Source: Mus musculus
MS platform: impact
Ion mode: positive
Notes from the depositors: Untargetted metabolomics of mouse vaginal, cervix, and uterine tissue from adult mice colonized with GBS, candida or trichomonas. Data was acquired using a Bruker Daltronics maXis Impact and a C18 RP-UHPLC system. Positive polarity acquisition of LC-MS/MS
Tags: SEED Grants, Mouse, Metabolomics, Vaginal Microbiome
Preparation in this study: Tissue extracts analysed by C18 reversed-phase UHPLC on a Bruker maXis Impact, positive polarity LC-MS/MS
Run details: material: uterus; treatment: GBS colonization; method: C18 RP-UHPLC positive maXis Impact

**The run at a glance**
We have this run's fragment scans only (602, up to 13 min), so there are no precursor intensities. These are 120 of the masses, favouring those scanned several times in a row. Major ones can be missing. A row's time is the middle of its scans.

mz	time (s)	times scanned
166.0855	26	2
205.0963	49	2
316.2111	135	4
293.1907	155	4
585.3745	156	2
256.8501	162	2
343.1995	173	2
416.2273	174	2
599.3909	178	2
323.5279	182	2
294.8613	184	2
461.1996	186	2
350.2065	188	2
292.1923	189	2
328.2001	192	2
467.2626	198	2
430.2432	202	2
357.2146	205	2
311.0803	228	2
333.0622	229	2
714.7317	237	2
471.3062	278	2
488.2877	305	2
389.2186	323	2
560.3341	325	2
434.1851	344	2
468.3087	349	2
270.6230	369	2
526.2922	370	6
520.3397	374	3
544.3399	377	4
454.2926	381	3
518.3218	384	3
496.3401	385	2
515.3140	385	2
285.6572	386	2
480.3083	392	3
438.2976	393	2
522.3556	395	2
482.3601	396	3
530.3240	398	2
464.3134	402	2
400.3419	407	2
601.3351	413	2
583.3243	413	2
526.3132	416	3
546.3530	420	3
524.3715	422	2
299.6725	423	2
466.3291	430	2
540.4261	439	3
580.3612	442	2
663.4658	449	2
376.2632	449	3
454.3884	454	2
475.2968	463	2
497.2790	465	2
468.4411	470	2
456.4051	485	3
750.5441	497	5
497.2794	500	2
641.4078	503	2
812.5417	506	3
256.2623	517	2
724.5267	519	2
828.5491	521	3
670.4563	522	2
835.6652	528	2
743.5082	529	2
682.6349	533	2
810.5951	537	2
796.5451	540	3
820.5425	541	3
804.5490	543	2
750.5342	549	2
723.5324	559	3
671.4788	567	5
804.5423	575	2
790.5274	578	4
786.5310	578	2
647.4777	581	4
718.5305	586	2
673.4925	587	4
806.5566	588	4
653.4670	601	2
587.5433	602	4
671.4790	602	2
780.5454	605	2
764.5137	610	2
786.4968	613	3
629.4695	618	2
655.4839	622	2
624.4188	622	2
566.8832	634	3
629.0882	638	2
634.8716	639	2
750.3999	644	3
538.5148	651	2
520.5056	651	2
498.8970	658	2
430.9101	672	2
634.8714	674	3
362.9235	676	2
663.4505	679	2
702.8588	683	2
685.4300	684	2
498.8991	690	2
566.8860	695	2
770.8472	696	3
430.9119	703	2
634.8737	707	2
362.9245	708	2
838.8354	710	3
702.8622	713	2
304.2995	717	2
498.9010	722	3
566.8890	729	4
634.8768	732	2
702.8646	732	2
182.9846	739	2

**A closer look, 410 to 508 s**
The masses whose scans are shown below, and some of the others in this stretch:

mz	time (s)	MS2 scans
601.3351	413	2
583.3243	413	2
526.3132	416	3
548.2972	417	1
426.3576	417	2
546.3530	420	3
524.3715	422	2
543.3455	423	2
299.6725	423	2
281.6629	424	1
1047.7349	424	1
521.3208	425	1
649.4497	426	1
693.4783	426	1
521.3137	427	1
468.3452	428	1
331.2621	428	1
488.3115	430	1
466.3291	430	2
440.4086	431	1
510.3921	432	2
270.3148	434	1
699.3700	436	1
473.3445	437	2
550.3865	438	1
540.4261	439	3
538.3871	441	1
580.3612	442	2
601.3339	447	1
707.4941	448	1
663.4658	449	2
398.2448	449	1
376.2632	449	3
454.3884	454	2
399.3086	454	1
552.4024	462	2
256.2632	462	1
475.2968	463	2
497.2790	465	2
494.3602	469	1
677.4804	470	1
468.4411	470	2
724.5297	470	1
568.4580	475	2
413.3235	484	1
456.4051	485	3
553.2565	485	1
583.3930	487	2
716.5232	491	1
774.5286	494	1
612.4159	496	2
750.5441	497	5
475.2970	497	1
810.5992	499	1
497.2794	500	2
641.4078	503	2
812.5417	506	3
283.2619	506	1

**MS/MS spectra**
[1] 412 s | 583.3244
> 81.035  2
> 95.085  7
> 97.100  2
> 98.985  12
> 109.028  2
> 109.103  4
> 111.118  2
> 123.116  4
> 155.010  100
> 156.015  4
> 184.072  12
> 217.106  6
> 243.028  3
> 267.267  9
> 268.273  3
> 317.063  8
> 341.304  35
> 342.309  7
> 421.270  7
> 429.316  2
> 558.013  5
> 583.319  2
Probably LPI 18:0, C27H53O12P, as [M+H-H2O]+.
Peak assignments:
95.085 C7H11+
98.985 H4O4P+
155.010 C3H8O5P+
217.106 C10H17O5+
267.267 C18H35O+
317.063 C9H18O10P+
341.304 C21H41O3+
421.270 C21H42O6P+
583.319 precursor

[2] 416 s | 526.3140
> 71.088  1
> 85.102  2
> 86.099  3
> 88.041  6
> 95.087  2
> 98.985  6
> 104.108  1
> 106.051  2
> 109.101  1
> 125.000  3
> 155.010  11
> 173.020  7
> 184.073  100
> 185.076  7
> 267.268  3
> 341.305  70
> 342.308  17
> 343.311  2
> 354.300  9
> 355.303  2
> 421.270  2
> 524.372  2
Tentatively the lipid LPS 18:0 (C24H48NO9P, [M+H]+).
Peak assignments:
155.010 C3H8O5P+
173.020 C3H10O6P+
341.305 C21H41O3+
354.300 C21H40NO3+

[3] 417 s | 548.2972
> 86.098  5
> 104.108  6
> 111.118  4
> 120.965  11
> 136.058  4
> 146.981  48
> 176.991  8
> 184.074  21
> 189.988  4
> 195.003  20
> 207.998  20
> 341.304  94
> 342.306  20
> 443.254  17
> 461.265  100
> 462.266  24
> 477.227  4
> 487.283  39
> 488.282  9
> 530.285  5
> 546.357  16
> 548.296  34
Comes out with scan 2, and together they fit one molecule, C24H48NO9P, as [M+H]+ there and [M+Na]+ here. Tentatively the lipid LPS 18:0 (C24H48NO9P, [M+Na]+).
Peak assignments:
146.981 C2H5NaO4P+
189.988 C3H6NNaO5P+
195.003 C3H9NaO6P+
207.998 C3H8NNaO6P+
341.304 C21H41O3+
530.285 C24H46NNaO8P+ (H2O lost)
548.296 precursor

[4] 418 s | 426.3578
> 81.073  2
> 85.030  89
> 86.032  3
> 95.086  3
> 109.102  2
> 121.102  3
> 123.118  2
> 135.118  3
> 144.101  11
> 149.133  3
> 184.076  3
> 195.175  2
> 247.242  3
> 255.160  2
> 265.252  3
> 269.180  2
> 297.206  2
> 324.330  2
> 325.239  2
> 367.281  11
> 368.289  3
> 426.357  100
Composition C25H48NO4+; not identified further. This scan alone may not settle the call.

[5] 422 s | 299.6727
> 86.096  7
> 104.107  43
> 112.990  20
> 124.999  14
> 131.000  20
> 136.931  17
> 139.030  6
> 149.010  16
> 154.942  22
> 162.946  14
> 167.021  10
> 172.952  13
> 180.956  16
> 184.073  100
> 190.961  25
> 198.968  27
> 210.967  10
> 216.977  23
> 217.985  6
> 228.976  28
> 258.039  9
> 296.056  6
Low-mass fragments fit 86.096 C5H12N+.

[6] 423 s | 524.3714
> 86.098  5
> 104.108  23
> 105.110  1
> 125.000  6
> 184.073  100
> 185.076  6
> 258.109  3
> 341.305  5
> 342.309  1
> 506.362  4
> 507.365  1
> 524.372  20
LPC 18:0, C26H54NO7P, [M+H]+; lysophosphatidylcholine by its class-specific fragments.
Peak assignments:
104.108 C5H14NO+
125.000 C2H6O4P+
341.305 C21H41O3+
524.372 precursor

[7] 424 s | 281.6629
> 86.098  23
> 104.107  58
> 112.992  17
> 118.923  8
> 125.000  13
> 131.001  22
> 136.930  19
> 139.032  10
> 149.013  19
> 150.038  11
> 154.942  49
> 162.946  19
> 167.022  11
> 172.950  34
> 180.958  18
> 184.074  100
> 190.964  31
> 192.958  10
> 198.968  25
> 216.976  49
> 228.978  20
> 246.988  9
Likely inorganic or metal-containing ion. This scan alone may not settle the call.

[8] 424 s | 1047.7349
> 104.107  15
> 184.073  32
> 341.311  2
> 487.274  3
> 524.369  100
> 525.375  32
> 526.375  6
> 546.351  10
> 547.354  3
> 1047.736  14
Elutes with scan 6, and the two masses fit one molecule, C26H54NO7P, as [M+H]+ there and [2M+H]+ here. The ion is then C52H109N2O14P2+.

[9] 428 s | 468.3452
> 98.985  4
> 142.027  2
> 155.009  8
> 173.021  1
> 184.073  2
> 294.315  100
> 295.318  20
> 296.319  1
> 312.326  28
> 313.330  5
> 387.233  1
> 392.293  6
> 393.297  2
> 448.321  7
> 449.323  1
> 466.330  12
Probably LPE O-18:0, C23H50NO6P, as [M+H]+.
Peak assignments:
155.009 C3H8O5P+
294.315 C20H40N+
312.326 C20H42NO+
392.293 C20H43NO4P+ (C3H8O2 lost)

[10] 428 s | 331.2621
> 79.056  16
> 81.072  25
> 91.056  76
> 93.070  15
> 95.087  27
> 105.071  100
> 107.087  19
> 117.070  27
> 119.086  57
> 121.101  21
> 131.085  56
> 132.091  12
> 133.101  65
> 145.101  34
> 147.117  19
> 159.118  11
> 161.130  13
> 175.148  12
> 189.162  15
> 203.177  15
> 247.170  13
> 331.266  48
Ion C22H35O2+, likely [M+H]+ of C22H34O2; structure open. Class: Fatty Acyls.
Peak assignments:
93.070 C7H9+
105.071 C8H9+
117.070 C9H9+
119.086 C9H11+
121.101 C9H13+
131.085 C10H11+
133.101 C10H13+
145.101 C11H13+
147.117 C11H15+
159.118 C12H15+
175.148 C13H19+
247.170 C16H23O2+ (C6H12 lost)
331.266 precursor

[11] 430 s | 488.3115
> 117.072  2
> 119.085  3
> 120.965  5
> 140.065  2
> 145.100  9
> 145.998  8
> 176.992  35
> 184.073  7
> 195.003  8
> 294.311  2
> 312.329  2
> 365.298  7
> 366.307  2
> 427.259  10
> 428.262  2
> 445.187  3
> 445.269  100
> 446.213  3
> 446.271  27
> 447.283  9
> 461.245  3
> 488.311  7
Probably LPE O-18:1, C23H48NO6P, as [M+Na]+.
Peak assignments:
145.100 C11H13+
145.998 C2H6NNaO3P+
176.992 C3H7NaO5P+
195.003 C3H9NaO6P+
427.259 C21H41NaO5P+ (C2H7NO lost)
445.269 C21H43NaO6P+ (C2H5N lost)
447.283 C21H45NaO6P+ (C2H3N lost)
488.311 precursor

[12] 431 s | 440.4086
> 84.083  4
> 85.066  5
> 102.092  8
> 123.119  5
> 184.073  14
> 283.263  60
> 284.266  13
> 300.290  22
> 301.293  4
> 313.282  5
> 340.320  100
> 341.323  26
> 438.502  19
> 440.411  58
Ion C27H54NO3+, likely [M+H]+ of C27H53NO3; structure open. This scan alone may not settle the call.
Peak assignments:
102.092 C5H12NO+
283.263 C18H35O2+
300.290 C18H38NO2+
340.320 C21H42NO2+
440.411 precursor
Structure candidates for C27H53NO3 [M+H]+, most likely first:
CCCCCCCCCCCCCCCC(=O)OCCN1C(C)(C)CC(O)CC1(C)C (in silico) 17%
other 83%

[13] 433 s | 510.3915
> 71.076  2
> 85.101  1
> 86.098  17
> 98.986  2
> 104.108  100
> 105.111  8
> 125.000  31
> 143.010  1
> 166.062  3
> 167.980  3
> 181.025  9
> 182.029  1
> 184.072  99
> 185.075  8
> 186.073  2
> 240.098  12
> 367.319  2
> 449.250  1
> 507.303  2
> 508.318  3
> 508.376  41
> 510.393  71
Ion C26H57NO6P+, likely [M+H]+ of C26H56NO6P; structure open.
Peak assignments:
104.108 C5H14NO+
125.000 C2H6O4P+
181.025 C5H10O5P+
240.098 C8H19NO5P+
510.393 precursor

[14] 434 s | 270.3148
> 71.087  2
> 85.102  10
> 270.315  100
Composition C18H40N+; not identified further.
Peak assignments:
85.102 C6H13+
270.315 precursor

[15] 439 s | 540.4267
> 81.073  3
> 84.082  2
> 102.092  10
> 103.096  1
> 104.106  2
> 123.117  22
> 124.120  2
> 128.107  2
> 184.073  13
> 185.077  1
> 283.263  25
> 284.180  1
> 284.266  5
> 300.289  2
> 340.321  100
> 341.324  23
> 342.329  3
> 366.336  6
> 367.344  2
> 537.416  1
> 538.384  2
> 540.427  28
Ion C31H58NO6+, likely [M+H]+ of C31H57NO6; structure open.
Peak assignments:
102.092 C5H12NO+
123.117 C9H15+
283.263 C18H35O2+
340.321 C21H42NO2+
366.336 C23H44NO2+
540.427 precursor
Structure candidates for C31H57NO6 [M+H]+, most likely first:
CCCCCCCCCCCCCCCC(=O)OCCN1C(C)(C)CC(OC(=O)CCC(=O)O)CC1(C)C (in silico) 23%
other 77%

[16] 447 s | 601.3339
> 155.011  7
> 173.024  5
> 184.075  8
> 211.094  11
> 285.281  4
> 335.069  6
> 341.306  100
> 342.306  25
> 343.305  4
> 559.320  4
Probably LPI 18:0, C27H53O12P, as [M+H]+.
Peak assignments:
155.011 C3H8O5P+
341.306 C21H41O3+

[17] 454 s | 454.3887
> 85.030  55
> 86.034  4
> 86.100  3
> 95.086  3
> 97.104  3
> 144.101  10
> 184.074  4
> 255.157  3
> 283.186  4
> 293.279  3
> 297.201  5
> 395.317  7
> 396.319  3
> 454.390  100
Composition C27H52NO4+; not identified further. This scan alone may not settle the call.

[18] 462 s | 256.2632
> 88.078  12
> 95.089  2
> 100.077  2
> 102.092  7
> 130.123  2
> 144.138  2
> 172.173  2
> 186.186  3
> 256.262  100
Composition C16H34NO+; not identified further. This scan alone may not settle the call.

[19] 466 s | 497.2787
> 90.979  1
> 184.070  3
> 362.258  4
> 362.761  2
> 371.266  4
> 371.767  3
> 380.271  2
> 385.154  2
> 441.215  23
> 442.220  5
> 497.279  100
Tentatively Cc1c(C)c(S(=O)(=O)NC(N)=NCCCC(N)C(=O)OC(C)(C)C)c(C)c2c1OC(C)(C)CC2 (C24H40N4O5S, [M+H]+). This scan alone may not settle the call.
Peak assignments:
371.266 C18H35N4O4+
385.154 C16H25N4O5S+
441.215 C20H33N4O5S+ (C4H8 lost)
497.279 precursor
Structure candidates for C24H40N4O5S [M+H]+, most likely first:
Cc1c(C)c(S(=O)(=O)NC(N)=NCCCC(N)C(=O)OC(C)(C)C)c(C)c2c1OC(C)(C)CC2 53%
other 47%

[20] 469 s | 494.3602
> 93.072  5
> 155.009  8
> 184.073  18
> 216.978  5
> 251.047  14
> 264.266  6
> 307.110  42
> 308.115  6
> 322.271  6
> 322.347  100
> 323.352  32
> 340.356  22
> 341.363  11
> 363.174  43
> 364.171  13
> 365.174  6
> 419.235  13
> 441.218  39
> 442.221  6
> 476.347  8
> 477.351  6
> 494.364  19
Probably LPE O-20:1, C25H52NO6P, as [M+H]+.

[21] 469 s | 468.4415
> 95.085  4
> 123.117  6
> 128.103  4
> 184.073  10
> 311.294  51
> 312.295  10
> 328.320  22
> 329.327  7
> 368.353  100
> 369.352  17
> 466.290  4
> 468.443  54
Tentatively CCCCCCCCCCCCCCCCCC(=O)OCCN1C(C)(C)CC(O)CC1(C)C or a related isomer (C29H57NO3, [M+H]+). Class: Fatty Acyls.
Peak assignments:
123.117 C9H15+
311.294 C20H39O2+
328.320 C20H42NO2+
368.353 C23H46NO2+
369.352 C27H45+
468.443 precursor

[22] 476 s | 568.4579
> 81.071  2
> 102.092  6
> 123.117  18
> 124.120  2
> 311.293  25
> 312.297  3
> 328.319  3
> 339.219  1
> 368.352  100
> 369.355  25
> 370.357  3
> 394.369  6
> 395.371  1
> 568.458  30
Ion C33H62NO6+, likely [M+H]+ of C33H61NO6; structure open.
Peak assignments:
102.092 C5H12NO+
123.117 C9H15+
311.293 C20H39O2+
368.352 C23H46NO2+
394.369 C25H48NO2+
568.458 precursor
Structure candidates for C33H61NO6 [M+H]+, most likely first:
CCCCCCCCCCCCCCCCCC(=O)OCCN1C(C)(C)CC(OC(=O)CCC(=O)O)CC1(C)C (in silico) 21%
other 79%

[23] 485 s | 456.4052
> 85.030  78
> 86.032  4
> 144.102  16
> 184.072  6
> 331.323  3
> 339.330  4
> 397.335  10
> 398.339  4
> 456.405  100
Composition C27H54NO4+; not identified further. This scan alone may not settle the call.

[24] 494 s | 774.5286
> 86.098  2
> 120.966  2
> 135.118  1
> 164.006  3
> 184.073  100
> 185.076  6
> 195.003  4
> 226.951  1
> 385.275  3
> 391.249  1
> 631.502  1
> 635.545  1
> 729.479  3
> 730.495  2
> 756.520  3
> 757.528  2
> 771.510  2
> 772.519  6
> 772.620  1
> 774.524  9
Tentatively the lipid PS 35:2 (C41H76NO10P, [M+H]+).

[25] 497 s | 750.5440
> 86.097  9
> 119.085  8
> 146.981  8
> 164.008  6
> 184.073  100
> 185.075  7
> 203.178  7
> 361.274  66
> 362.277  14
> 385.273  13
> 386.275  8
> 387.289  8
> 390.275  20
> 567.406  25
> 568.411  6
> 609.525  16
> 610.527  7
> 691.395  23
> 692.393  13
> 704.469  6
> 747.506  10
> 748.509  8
Best ion formula, uncertain: C43H77NO7P+.
Peak assignments:
86.097 C5H12N+
119.085 C9H11+
361.274 C23H37O3+
387.289 C25H39O3+
390.275 C20H41NO4P+
567.406 C32H58NO5P+•
609.525 C41H69O3+

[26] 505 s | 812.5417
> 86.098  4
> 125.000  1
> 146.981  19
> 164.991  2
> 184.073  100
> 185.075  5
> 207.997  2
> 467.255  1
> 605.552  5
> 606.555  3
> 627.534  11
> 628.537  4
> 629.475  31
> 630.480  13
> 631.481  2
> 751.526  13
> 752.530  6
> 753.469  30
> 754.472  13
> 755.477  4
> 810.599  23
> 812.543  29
Best ion formula, uncertain: C42H80NNaO10P+.
Peak assignments:
146.981 C2H5NaO4P+
605.552 C39H73O4+
751.526 C41H77NaO8P+ (CH3NO2 lost)
753.469 C39H71NaO10P+ (C3H9N lost)
812.543 precursor

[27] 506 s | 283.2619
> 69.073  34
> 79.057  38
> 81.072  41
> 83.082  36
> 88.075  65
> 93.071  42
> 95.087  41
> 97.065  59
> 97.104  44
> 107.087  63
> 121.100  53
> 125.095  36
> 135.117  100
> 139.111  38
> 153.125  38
Composition C18H35O2+; not identified further. This scan alone may not settle the call.

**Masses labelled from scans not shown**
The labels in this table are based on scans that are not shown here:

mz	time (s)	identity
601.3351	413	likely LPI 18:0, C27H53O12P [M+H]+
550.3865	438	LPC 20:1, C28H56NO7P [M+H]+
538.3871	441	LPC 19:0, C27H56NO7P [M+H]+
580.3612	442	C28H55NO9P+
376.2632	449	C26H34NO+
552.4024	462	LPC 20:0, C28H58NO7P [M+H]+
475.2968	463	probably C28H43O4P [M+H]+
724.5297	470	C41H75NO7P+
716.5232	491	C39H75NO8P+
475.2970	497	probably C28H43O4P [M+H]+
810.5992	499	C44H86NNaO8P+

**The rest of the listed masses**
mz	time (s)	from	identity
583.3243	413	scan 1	likely LPI 18:0, C27H53O12P [M+H-H2O]+
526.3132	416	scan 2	tentatively LPS 18:0, C24H48NO9P [M+H]+
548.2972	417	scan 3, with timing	probably [M+Na]+ of the molecule that gives 526.3132 (tentatively LPS 18:0)
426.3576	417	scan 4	probably C25H48NO4+
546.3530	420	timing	probably [M+Na]+ of the molecule that gives 524.3715 (LPC 18:0)
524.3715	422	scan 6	LPC 18:0, C26H54NO7P [M+H]+
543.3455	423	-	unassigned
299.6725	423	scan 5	unassigned
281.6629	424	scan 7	probably an inorganic or metal-containing ion
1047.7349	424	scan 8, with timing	probably [2M+H]+ of the molecule that gives 524.3715 (LPC 18:0)
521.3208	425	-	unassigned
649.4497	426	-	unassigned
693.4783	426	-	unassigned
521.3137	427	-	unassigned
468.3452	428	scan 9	likely LPE O-18:0, C23H50NO6P [M+H]+
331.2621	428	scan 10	probably C22H34O2 [M+H]+
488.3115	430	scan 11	likely LPE O-18:1, C23H48NO6P [M+Na]+
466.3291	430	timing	probably [M+H]+ of the molecule that gives 488.3115 (likely LPE O-18:1)
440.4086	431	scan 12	probably C27H53NO3 [M+H]+
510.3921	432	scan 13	probably C26H56NO6P [M+H]+
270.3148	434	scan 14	C18H40N+
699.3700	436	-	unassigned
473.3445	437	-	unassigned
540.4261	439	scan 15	probably C31H57NO6 [M+H]+
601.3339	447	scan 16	likely LPI 18:0, C27H53O12P [M+H]+
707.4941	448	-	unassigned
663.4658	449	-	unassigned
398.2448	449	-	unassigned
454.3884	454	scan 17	probably C27H52NO4+
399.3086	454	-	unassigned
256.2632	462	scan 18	probably C16H34NO+
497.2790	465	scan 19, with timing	tentatively Cc1c(C)c(S(=O)(=O)NC(N)=NCCCC(N)C(=O)OC(C)(C)C)c(C)c2c1OC(C)(C)CC2, C24H40N4O5S [M+H]+, though it may just be [M+Na]+ of the molecule that gives 475.2968 (C28H43O4P)
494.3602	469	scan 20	likely LPE O-20:1, C25H52NO6P [M+H]+
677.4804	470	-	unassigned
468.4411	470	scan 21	tentatively CCCCCCCCCCCCCCCCCC(=O)OCCN1C(C)(C)CC(O)CC1(C)C or an isomer, C29H57NO3 [M+H]+, usually a lab contaminant
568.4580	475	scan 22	probably C33H61NO6 [M+H]+
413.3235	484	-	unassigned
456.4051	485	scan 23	probably C27H54NO4+
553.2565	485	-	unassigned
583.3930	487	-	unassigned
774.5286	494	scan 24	tentatively PS 35:2, C41H76NO10P [M+H]+
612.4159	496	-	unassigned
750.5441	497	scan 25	tentatively C43H77NO7P+
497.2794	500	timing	probably [M+Na]+ of the molecule that gives 475.2970 (C28H43O4P)
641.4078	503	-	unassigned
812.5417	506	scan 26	tentatively C42H80NNaO10P+
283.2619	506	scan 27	probably C18H35O2+

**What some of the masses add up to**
- At 416 s, 2 masses probably come from one molecule, tentatively LPS 18:0 (C24H48NO9P): 526.3132 [M+H]+ and 548.2972 [M+Na]+.
- At 422 s, 3 masses probably come from one molecule, LPC 18:0 (C26H54NO7P): 524.3715 [M+H]+, 546.3530 [M+Na]+ and 1047.7349 [2M+H]+.
- At 430 s, 2 masses probably come from one molecule, likely LPE O-18:1 (C23H48NO6P): 488.3115 [M+Na]+ and 466.3291 [M+H]+.
- At 497 s, 2 masses probably come from one molecule, C28H43O4P: 475.2970 [M+H]+ and 497.2794 [M+Na]+.